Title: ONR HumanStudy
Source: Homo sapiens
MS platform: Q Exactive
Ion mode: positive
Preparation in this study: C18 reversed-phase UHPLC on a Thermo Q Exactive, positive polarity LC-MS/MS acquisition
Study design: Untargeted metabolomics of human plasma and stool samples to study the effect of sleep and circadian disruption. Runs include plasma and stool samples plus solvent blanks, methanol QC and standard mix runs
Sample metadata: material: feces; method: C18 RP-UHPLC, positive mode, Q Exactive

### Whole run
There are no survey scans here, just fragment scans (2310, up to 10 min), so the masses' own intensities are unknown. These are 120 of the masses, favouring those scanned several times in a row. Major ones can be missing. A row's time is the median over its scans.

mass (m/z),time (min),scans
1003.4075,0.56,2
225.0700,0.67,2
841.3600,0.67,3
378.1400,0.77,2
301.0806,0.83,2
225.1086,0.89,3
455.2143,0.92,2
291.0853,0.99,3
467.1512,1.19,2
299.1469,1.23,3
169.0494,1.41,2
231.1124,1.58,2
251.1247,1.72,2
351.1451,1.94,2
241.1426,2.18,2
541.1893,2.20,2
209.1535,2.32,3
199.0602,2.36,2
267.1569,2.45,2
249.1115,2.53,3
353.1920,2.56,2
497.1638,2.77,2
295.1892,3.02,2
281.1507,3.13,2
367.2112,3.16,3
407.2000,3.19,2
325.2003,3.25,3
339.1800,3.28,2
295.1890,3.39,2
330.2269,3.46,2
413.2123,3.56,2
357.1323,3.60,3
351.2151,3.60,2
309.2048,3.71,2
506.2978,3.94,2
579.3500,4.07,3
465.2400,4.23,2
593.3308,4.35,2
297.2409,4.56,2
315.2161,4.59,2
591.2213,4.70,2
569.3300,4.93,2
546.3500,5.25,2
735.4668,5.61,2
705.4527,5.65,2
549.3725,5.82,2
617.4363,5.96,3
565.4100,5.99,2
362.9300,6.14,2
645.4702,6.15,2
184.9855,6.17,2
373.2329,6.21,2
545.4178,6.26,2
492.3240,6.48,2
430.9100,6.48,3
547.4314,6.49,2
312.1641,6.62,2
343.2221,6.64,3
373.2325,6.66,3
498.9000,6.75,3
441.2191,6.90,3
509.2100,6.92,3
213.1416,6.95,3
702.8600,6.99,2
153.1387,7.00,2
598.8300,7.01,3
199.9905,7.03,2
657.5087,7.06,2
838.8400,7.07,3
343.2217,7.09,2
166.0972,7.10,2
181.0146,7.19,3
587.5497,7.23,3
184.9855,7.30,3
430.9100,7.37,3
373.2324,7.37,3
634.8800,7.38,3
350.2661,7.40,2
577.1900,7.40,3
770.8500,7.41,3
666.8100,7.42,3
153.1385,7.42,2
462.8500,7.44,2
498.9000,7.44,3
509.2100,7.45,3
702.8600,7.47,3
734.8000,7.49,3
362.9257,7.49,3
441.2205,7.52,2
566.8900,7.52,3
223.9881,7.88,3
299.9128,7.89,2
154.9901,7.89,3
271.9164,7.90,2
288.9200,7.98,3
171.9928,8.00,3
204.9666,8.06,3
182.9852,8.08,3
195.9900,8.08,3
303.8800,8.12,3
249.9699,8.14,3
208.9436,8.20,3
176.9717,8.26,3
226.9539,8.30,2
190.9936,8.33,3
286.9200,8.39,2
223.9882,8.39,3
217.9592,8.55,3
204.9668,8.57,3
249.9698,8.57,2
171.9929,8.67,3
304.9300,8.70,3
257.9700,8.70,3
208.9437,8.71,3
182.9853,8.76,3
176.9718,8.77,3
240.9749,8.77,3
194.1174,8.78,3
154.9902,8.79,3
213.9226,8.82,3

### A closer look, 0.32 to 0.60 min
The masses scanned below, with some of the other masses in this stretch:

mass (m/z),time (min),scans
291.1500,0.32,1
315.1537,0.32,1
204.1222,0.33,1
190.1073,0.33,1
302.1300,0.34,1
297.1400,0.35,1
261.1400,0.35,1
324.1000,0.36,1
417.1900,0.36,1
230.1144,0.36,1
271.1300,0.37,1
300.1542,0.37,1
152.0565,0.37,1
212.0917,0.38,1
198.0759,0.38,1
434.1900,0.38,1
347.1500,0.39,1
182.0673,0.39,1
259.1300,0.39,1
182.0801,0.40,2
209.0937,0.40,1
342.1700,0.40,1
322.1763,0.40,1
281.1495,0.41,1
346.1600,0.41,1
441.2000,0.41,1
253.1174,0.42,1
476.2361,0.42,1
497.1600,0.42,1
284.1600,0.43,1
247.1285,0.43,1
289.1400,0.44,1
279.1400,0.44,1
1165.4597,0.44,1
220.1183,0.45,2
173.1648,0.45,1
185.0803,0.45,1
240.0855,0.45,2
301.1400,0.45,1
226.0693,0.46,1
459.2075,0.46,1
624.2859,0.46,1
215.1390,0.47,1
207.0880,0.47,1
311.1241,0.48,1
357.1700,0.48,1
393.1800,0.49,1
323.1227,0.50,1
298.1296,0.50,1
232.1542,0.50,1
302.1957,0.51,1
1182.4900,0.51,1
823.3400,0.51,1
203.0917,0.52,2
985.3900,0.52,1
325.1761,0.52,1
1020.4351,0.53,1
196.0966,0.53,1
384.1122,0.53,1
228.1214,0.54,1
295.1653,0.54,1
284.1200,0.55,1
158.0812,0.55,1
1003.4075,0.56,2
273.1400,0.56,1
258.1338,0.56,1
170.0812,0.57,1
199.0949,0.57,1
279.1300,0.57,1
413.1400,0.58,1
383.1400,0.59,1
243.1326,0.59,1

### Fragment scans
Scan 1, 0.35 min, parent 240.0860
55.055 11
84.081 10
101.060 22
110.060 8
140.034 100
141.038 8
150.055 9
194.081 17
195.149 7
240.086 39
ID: C11H14NO5+; most likely C11H13NO5 as [M+H]+. No structure assigned. Confidence 0.96.
Fragment ions: m/z 240.086 C11H14NO5+ (precursor); m/z 194.081 C10H12NO3+ loss of CH2O2; m/z 150.055 C8H8NO2+ loss of C3H6O3; m/z 140.034 C6H6NO3+ loss of C5H8O2; m/z 110.060 C6H8NO+ loss of C5H6O4; m/z 101.060 C5H9O2+ loss of C6H5NO3; m/z 84.081 C5H10N+ loss of C6H4O5; m/z 55.055 C4H7+ loss of C7H7NO5

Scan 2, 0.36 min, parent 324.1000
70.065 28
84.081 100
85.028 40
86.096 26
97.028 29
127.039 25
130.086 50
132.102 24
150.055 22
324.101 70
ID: Low-mass fragments fit 86.096 C5H12N+, 85.028 C4H5O2+, 84.081 C5H10N+, 70.065 C4H8N+. Tentative formulas, best first: C14H18N3O4S+ 0.13.

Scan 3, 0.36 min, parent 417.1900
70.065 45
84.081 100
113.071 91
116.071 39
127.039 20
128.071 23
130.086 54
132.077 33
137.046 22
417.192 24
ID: Low-mass fragments fit 116.071 C5H10NO2+, 113.071 C5H9N2O+, 84.081 C5H10N+, 70.065 C4H8N+.

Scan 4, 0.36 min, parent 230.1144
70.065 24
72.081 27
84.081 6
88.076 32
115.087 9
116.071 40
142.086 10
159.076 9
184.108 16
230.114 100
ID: Best ion formula, uncertain: C9H16N3O4+. The call may need more than this one scan. Confidence 0.79.
Fragment ions: m/z 230.114 C9H16N3O4+ (precursor); m/z 184.108 C8H14N3O2+ loss of CH2O2; m/z 159.076 C6H11N2O3+ loss of C3H5NO; m/z 142.086 C7H12NO2+ loss of C2H4N2O2; m/z 116.071 C5H10NO2+ loss of C4H6N2O2; m/z 115.087 C5H11N2O+ loss of C4H5NO3; m/z 88.076 C4H10NO+ loss of C5H6N2O3; m/z 84.081 C5H10N+ loss of C4H6N2O4; m/z 72.081 C4H10N+ loss of C5H6N2O4; m/z 70.065 C4H8N+ loss of C5H8N2O4

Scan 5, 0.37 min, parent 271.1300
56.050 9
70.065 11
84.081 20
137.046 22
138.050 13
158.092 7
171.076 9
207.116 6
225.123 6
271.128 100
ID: Precursor loses CH2O2 to 225.123. Low-mass fragments fit 84.081 C5H10N+, 70.065 C4H8N+, 56.050 C3H6N+.

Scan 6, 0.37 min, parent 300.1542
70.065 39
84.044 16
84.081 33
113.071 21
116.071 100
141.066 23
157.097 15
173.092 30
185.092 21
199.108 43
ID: C13H22N3O5+; most likely C13H21N3O5 as [M+H]+. No structure assigned. Confidence 0.82.
Chance of each structure: Thr-Thr-Pro, CC(O)C(N)C(=O)NC(C(=O)N1CCCC1C(=O)O)C(C)O as [M+H-H2O]+ 0.15; CC=C(N)C(=O)NC(C(=O)N1CCCC1C(=O)O)C(C)O as [M+H]+ (in silico) 0.04; none of these 0.81
Fragment ions: m/z 199.108 C9H15N2O3+ loss of C4H7NO2; m/z 185.092 C8H13N2O3+ loss of C5H9NO2; m/z 173.092 C7H13N2O3+ loss of C6H9NO2; m/z 157.097 C7H13N2O2+ loss of C6H9NO3; m/z 141.066 C6H9N2O2+ loss of C7H13NO3; m/z 116.071 C5H10NO2+ loss of C8H12N2O3; m/z 113.071 C5H9N2O+ loss of C8H13NO4; m/z 84.081 C5H10N+; m/z 84.044 C4H6NO+; m/z 70.065 C4H8N+

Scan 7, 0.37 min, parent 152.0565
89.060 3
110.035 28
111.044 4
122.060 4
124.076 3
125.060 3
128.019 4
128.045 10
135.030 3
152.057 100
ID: Composition C5H6N5O+; not identified further. A better scan would help confirm this. Confidence 0.96.
Fragment ions: m/z 152.057 C5H6N5O+ (precursor); m/z 135.030 C5H3N4O+ loss of NH3; m/z 110.035 C4H4N3O+ loss of CH2N2

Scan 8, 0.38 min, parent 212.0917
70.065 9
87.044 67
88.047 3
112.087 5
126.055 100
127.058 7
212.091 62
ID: Composition C10H14NO4+; not identified further. Confidence 0.99.
Chance of each structure for C10H13NO4 [M+H]+: 4-(3-hydroxy-2-methyl-4-oxo-1-pyridinyl)butanoic acid, Cc1c(O)c(=O)ccn1CCCC(=O)O 0.27; none of these 0.73
Fragment ions: m/z 212.091 C10H14NO4+ (precursor); m/z 126.055 C6H8NO2+ loss of C4H6O2; m/z 87.044 C4H7O2+ loss of C6H7NO2; m/z 70.065 C4H8N+ loss of C6H6O4

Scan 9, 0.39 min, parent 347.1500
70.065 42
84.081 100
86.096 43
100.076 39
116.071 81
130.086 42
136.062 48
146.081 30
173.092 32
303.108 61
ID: Low-mass fragments fit 146.081 C6H12NO3+, 116.071 C5H10NO2+, 86.096 C5H12N+, 84.081 C5H10N+, 70.065 C4H8N+.

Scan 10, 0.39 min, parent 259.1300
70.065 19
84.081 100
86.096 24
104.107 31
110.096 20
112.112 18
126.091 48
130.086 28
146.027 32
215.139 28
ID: C11H19N2O5+; most likely C11H18N2O5 as [M+H]+. No structure assigned. Confidence 0.91. Likely class: Carboxylic acids and derivatives.
Fragment ions: m/z 215.139 C10H19N2O3+ loss of CO2; m/z 130.086 C6H12NO2+ loss of C5H7NO3; m/z 126.091 C7H12NO+ loss of C4H7NO4; m/z 112.112 C7H14N+ loss of C4H5NO5; m/z 110.096 C7H12N+ loss of C4H7NO5; m/z 104.107 C5H14NO+ loss of C6H5NO4; m/z 86.096 C5H12N+ loss of C6H7NO5; m/z 84.081 C5H10N+ loss of C6H9NO5; m/z 70.065 C4H8N+ loss of C7H11NO5

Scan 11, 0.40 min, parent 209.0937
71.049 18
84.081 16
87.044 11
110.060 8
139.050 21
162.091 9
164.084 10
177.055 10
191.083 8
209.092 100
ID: Precursor loses H2O to 191.083. Low-mass fragments fit 87.044 C4H7O2+, 84.081 C5H10N+.

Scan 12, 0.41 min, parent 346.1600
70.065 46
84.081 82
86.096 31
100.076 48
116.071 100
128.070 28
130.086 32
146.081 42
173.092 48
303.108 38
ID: Best ion formula, uncertain: C14H24N3O7+. Confidence 0.57.
Chance of each structure for C14H23N3O7 [M+H]+: Glu-Thr-Pro, CC(O)C(NC(=O)C(N)CCC(=O)O)C(=O)N1CCCC1C(=O)O 0.29; none of these 0.71
Fragment ions: m/z 303.108 C11H17N3O7+•; m/z 173.092 C7H13N2O3+ loss of C7H11NO4; m/z 146.081 C6H12NO3+; m/z 130.086 C6H12NO2+; m/z 128.070 C6H10NO2+; m/z 116.071 C5H10NO2+; m/z 100.076 C5H10NO+; m/z 86.096 C5H12N+; m/z 84.081 C5H10N+; m/z 70.065 C4H8N+

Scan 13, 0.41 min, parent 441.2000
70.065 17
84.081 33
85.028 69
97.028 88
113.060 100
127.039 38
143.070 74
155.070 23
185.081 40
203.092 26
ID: Low-mass fragments fit 85.028 C4H5O2+, 84.081 C5H10N+, 70.065 C4H8N+. Tentative formulas, best first: C24H29N2O6+ 0.09.

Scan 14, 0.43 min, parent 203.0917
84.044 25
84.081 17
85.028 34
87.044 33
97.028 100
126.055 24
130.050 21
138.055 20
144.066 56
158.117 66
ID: Low-mass fragments fit 144.066 C6H10NO3+, 130.050 C5H8NO3+, 87.044 C4H7O2+, 85.028 C4H5O2+, 84.081 C5H10N+, 84.044 C4H6NO+.

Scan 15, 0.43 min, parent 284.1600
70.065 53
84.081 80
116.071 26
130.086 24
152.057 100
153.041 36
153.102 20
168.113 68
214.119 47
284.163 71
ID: Low-mass fragments fit 116.071 C5H10NO2+, 84.081 C5H10N+, 70.065 C4H8N+.

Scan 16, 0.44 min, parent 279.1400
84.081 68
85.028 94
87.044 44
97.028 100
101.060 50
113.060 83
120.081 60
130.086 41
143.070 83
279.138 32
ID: Low-mass fragments fit 87.044 C4H7O2+, 85.028 C4H5O2+.

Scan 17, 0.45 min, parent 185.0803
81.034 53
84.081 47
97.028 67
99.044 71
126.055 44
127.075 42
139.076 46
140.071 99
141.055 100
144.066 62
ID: Precursor loses CH2O2 to 139.076. Low-mass fragments fit 144.066 C6H10NO3+.

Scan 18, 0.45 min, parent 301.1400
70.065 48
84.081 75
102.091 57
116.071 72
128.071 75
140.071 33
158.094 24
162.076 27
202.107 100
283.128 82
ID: Best ion formula, uncertain: C13H21N2O6+. Confidence 0.61.
Fragment ions: m/z 283.128 C13H19N2O5+ loss of H2O; m/z 202.107 C9H16NO4+ loss of C4H5NO2; m/z 162.076 C6H12NO4+ loss of C7H9NO2; m/z 140.071 C7H10NO2+ loss of C6H11NO4; m/z 128.071 C6H10NO2+ loss of C7H11NO4; m/z 116.071 C5H10NO2+ loss of C8H11NO4; m/z 102.091 C5H12NO+ loss of C8H9NO5; m/z 84.081 C5H10N+; m/z 70.065 C4H8N+

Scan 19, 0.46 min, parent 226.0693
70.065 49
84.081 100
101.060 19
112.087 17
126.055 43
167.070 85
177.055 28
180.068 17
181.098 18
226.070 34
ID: Best ion formula, uncertain: C10H12NO5+. A better scan would help confirm this.

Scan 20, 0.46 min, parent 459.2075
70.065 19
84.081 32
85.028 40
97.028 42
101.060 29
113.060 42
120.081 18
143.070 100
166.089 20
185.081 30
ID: Low-mass fragments fit 120.081 C8H10N+, 85.028 C4H5O2+, 84.081 C5H10N+, 70.065 C4H8N+.

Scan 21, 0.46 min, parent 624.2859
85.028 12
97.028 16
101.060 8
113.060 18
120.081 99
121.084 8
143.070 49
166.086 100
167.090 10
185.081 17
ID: Low-mass fragments fit 120.081 C8H10N+, 85.028 C4H5O2+.

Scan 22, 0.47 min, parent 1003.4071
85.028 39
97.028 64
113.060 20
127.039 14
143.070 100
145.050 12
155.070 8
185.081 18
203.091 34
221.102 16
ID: Low-mass fragments fit 85.028 C4H5O2+.

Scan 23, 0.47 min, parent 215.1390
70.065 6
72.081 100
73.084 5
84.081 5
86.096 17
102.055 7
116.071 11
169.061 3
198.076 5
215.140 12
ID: C10H19N2O3+; most likely C10H18N2O3 as [M+H]+. No structure assigned. Confidence 0.94.
Fragment ions: m/z 215.140 C10H19N2O3+ (precursor); m/z 116.071 C5H10NO2+ loss of C5H9NO; m/z 102.055 C4H8NO2+ loss of C6H11NO; m/z 86.096 C5H12N+ loss of C5H7NO3; m/z 84.081 C5H10N+ loss of C5H9NO3; m/z 72.081 C4H10N+ loss of C6H9NO3; m/z 70.065 C4H8N+ loss of C6H11NO3

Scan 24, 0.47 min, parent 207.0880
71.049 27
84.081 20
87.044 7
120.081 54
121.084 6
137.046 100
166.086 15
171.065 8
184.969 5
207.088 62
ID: Best ion formula, uncertain: C9H11N4O2+. The call may need more than this one scan. Confidence 0.75.
Chance of each structure for C9H10N4O2 [M+H]+: CC(=O)CCn1cnc2c(=O)[nH]cnc21 (in silico) 0.08; CC(=O)CCn1cnc2nc[nH]c(=O)c21 (in silico) 0.05; 9-(oxolan-2-yl)-1H-purin-6-one, O=c1[nH]cnc2c1ncn2C1CCCO1 0.03; none of these 0.84
Fragment ions: m/z 207.088 C9H11N4O2+ (precursor); m/z 171.065 C9H7N4+ loss of 2 H2O; m/z 137.046 C5H5N4O+ loss of C4H6O; m/z 120.081 C8H10N+ loss of CHN3O2; m/z 87.044 C4H7O2+ loss of C5H4N4; m/z 71.049 C4H7O+ loss of C5H4N4O

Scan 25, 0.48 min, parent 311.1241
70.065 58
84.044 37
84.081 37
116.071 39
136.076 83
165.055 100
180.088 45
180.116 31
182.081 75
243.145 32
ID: Best structure, with high confidence: Glutamyltyrosine, NC(CCC(=O)NC(Cc1ccc(O)cc1)C(=O)O)C(=O)O (C14H18N2O6, [M+H]+). Confidence 0.91.
Chance of each structure for C14H18N2O6 [M+H]+: Glutamyltyrosine, NC(CCC(=O)NC(Cc1ccc(O)cc1)C(=O)O)C(=O)O 0.91; none of these 0.09
Fragment ions: m/z 182.081 C9H12NO3+ (piece *NC(Cc1ccc(O)cc1)C(=O)O); m/z 180.088 C9H12N2O2+•; m/z 165.055 C9H9O3+ (piece *C(Cc1ccc(O)cc1)C(=O)O); m/z 136.076 C8H10NO+ tyrosine immonium; m/z 116.071 C5H10NO2+ loss of C9H9NO4; m/z 84.081 C5H10N+; m/z 84.044 C4H6NO+; m/z 70.065 C4H8N+

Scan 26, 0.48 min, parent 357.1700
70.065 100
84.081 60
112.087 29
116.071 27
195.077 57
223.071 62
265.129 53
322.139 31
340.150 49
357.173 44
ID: Low-mass fragments fit 116.071 C5H10NO2+, 84.081 C5H10N+, 70.065 C4H8N+.

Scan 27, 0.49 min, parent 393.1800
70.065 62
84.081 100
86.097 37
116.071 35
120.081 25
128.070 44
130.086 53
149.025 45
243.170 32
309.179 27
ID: Low-mass fragments fit 120.081 C8H10N+, 116.071 C5H10NO2+, 86.097 C5H12N+, 84.081 C5H10N+, 70.065 C4H8N+.

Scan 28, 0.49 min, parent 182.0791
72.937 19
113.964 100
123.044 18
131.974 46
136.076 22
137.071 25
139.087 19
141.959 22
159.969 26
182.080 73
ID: No confident match or formula.

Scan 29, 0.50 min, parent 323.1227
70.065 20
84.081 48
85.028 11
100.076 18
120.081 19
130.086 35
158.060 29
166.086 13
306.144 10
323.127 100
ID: Low-mass fragments fit 120.081 C8H10N+, 85.028 C4H5O2+, 84.081 C5H10N+, 70.065 C4H8N+. Tentative formulas, best first: C15H19N2O6+ 0.29.

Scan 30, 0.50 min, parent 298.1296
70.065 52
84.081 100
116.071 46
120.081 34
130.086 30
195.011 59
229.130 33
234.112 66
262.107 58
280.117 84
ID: C14H20NO6+; most likely C14H19NO6 as [M+H]+. No structure assigned. Confidence 0.90.
Chance of each structure for C14H19NO6 [M+H]+: O=C(O)C(Cc1ccccc1)NCC1(O)OCC(O)C1O 0.15; O=C(O)C(Cc1ccccc1)NCC(=O)C(O)C(O)CO 0.13; none of these 0.72
Fragment ions: m/z 280.117 C14H18NO5+ loss of H2O; m/z 262.107 C14H16NO4+ loss of 2 H2O; m/z 234.112 C13H16NO3+ loss of CH2O2 + H2O; m/z 130.086 C6H12NO2+ loss of C8H8O4; m/z 120.081 C8H10N+ loss of C6H10O6; m/z 116.071 C5H10NO2+ loss of C9H10O4; m/z 84.081 C5H10N+; m/z 70.065 C4H8N+

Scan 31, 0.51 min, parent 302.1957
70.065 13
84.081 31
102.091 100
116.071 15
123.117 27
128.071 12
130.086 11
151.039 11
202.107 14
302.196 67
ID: C15H28NO5+; most likely C15H27NO5 as [M+H]+. No structure assigned. Confidence 0.82.
Chance of each structure for C15H27NO5 [M+H]+: CC1(C)CC(OC(=O)CCC(=O)O)CC(C)(C)N1CCO 0.31; CCON1C(C)(C)CC(OC(=O)CCC(=O)O)CC1(C)C 0.08; none of these 0.61
Fragment ions: m/z 302.196 C15H28NO5+ (precursor); m/z 202.107 C9H16NO4+ loss of C6H12O; m/z 151.039 C8H7O3+; m/z 130.086 C6H12NO2+ loss of C9H16O3; m/z 128.071 C6H10NO2+ loss of C9H18O3; m/z 123.117 C9H15+ loss of C6H13NO5; m/z 116.071 C5H10NO2+ loss of C10H18O3; m/z 102.091 C5H12NO+; m/z 84.081 C5H10N+; m/z 70.065 C4H8N+

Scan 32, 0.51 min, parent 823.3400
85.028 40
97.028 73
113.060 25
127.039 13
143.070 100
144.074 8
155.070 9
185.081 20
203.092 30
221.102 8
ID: Low-mass fragments fit 85.028 C4H5O2+.

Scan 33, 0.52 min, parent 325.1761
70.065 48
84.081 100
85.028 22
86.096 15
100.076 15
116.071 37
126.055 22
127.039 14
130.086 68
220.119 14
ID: Low-mass fragments fit 116.071 C5H10NO2+, 86.096 C5H12N+, 85.028 C4H5O2+, 84.081 C5H10N+, 70.065 C4H8N+. Tentative formulas, best first: C16H25N2O5+ 0.30.

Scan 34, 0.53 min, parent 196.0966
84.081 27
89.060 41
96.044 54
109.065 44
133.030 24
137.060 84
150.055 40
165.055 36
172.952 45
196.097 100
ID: Composition C10H14NO3+; not identified further. Confidence 0.99.
Chance of each structure for C10H13NO3 [M+H]+: N-Acetyldopamine, CC(=O)NCCc1ccc(O)c(O)c1 0.13; CC(=O)NCCC1=CC(=O)C(=O)CC1 (in silico) 0.03; CC(=O)NCC=C1C=C(O)C(=O)CC1 (in silico) 0.03; none of these 0.81
Fragment ions: m/z 196.097 C10H14NO3+ (precursor); m/z 165.055 C9H9O3+ loss of CH5N; m/z 150.055 C8H8NO2+ loss of C2H6O; m/z 137.060 C8H9O2+ loss of C2H5NO; m/z 109.065 C7H9O+ loss of C3H5NO2; m/z 96.044 C5H6NO+ loss of C5H8O2; m/z 89.060 C4H9O2+ loss of C6H5NO; m/z 84.081 C5H10N+ loss of C5H4O3

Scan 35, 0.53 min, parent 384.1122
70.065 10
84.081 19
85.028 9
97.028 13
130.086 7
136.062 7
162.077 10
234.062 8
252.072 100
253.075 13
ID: [M+H]+ of C14H17N5O8. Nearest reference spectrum S-N6-succinyladenosine, O=C(O)CC(Nc1ncnc2c1ncn2C1OC(CO)C(O)C1O)C(=O)O; the fit is partial, so an isomer is as likely.
Fragment ions: m/z 252.072 C9H10N5O4+ loss of C5H8O4; m/z 162.077 C7H8N5+; m/z 136.062 C5H6N5+; m/z 85.028 C4H5O2+

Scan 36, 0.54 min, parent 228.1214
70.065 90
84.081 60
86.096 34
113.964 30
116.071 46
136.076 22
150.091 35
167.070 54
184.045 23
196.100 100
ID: Low-mass fragments fit 116.071 C5H10NO2+, 86.096 C5H12N+, 84.081 C5H10N+, 70.065 C4H8N+.

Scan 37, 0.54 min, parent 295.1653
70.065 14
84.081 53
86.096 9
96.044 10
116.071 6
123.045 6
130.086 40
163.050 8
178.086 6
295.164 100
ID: Composition C15H23N2O4+; not identified further. Confidence 0.92.
Fragment ions: m/z 295.164 C15H23N2O4+ (precursor); m/z 178.086 C10H12NO2+ loss of C5H11NO2; m/z 163.050 C8H7N2O2+ loss of C7H16O2; m/z 130.086 C6H12NO2+ loss of C9H11NO2; m/z 116.071 C5H10NO2+ loss of C10H13NO2; m/z 96.044 C5H6NO+ loss of C10H17NO3; m/z 86.096 C5H12N+; m/z 84.081 C5H10N+; m/z 70.065 C4H8N+

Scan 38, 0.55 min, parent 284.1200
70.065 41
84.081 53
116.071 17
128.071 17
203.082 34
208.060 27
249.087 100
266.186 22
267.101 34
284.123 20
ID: Low-mass fragments fit 116.071 C5H10NO2+, 84.081 C5H10N+, 70.065 C4H8N+.

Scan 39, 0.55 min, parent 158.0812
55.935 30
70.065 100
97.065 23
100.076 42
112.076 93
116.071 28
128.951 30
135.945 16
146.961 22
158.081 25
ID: [M+H]+ of C7H11NO3; best candidate, uncertain: N-acetylproline, CC(=O)N1CCCC1C(=O)O. Confidence 0.70.
Chance of each structure for C7H11NO3 [M+H]+: N-acetylproline, CC(=O)N1CCCC1C(=O)O 0.70; none of these 0.30
Fragment ions: m/z 158.081 C7H12NO3+ (precursor); m/z 116.071 C5H10NO2+ loss of C2H2O; m/z 112.076 C6H10NO+ loss of CH2O2; m/z 100.076 C5H10NO+ loss of C2H2O2; m/z 97.065 C6H9O+ loss of CH3NO2; m/z 70.065 C4H8N+ loss of C3H4O3

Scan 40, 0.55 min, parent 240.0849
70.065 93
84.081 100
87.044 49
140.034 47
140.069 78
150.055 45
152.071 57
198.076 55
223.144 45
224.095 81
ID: Low-mass fragments fit 140.034 C6H6NO3+, 87.044 C4H7O2+, 84.081 C5H10N+, 70.065 C4H8N+.

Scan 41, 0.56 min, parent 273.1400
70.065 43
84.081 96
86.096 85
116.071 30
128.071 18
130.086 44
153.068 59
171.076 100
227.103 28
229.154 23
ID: Low-mass fragments fit 84.081 C5H10N+, 70.065 C4H8N+.

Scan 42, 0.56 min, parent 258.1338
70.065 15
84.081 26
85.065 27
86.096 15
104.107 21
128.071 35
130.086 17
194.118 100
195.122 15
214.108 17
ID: Composition C12H20NO5+; not identified further. Confidence 0.99.
Fragment ions: m/z 214.108 C10H16NO4+ loss of C2H4O; m/z 194.118 C11H16NO2+ loss of CH2O2 + H2O; m/z 130.086 C6H12NO2+ loss of C6H8O3; m/z 128.071 C6H10NO2+ loss of C6H10O3; m/z 104.107 C5H14NO+ loss of C7H6O4; m/z 86.096 C5H12N+ loss of C7H8O5; m/z 85.065 C5H9O+ loss of C7H11NO4; m/z 84.081 C5H10N+ loss of C7H10O5; m/z 70.065 C4H8N+ loss of C8H12O5

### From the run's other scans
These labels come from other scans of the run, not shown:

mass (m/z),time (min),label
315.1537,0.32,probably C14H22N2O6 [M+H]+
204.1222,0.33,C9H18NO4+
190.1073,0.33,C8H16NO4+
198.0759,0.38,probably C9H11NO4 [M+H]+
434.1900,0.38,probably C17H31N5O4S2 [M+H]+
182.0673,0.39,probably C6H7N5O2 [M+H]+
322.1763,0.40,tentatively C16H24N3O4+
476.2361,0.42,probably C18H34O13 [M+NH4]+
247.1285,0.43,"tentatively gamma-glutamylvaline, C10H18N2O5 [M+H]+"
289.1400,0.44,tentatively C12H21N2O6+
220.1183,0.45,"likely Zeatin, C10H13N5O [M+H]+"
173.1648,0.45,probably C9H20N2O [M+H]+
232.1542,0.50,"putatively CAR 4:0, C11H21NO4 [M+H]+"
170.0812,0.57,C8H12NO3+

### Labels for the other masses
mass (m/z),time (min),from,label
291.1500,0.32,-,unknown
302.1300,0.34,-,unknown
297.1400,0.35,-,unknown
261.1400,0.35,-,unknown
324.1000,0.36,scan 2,unknown
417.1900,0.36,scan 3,unknown
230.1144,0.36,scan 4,tentatively C9H16N3O4+
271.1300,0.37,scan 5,unknown
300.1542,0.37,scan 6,probably C13H21N3O5 [M+H]+
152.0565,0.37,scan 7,probably C5H6N5O+
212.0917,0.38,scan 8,C10H14NO4+
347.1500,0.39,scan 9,unknown
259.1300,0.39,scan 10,probably C11H18N2O5 [M+H]+
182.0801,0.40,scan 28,unknown
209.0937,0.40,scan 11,unknown
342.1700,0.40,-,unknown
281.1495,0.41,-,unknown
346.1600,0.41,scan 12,tentatively C14H24N3O7+
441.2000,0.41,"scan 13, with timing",probably [M+H-H2O]+ of the molecule that gives 476.2361 (C18H34O13)
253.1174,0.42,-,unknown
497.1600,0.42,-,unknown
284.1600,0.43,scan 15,unknown
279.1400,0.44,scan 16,unknown
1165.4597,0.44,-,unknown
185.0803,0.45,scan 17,unknown
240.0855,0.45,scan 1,probably C11H13NO5 [M+H]+
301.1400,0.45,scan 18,tentatively C13H21N2O6+
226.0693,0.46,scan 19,tentatively C10H12NO5+
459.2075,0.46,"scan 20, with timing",probably [M+H]+ of the molecule that gives 476.2361 (C18H34O13)
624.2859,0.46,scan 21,unknown
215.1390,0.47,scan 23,probably C10H18N2O3 [M+H]+
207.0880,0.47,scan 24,tentatively C9H11N4O2+
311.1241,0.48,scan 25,"Glutamyltyrosine, C14H18N2O6 [M+H]+"
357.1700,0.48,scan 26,unknown
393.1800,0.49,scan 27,unknown
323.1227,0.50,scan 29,unknown
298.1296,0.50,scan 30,probably C14H19NO6 [M+H]+
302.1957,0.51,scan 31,probably C15H27NO5 [M+H]+
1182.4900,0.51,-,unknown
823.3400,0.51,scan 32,unknown
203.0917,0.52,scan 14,unknown
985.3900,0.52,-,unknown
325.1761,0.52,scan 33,unknown
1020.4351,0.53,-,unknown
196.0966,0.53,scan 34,C10H14NO3+
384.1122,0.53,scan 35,"tentatively S-N6-succinyladenosine or an isomer, C14H17N5O8 [M+H]+"
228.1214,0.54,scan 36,unknown
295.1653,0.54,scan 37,C15H23N2O4+
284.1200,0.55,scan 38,unknown
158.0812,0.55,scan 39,"tentatively N-acetylproline, C7H11NO3 [M+H]+"
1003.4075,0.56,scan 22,unknown
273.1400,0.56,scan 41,unknown
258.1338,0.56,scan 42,C12H20NO5+
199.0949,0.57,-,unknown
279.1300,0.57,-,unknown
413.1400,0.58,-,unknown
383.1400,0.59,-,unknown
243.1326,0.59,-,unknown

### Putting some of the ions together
- At 0.42 min, 3 masses probably come from one molecule, C18H34O13: 476.2361 [M+NH4]+, 459.2075 [M+H]+ and 441.2000 [M+H-H2O]+.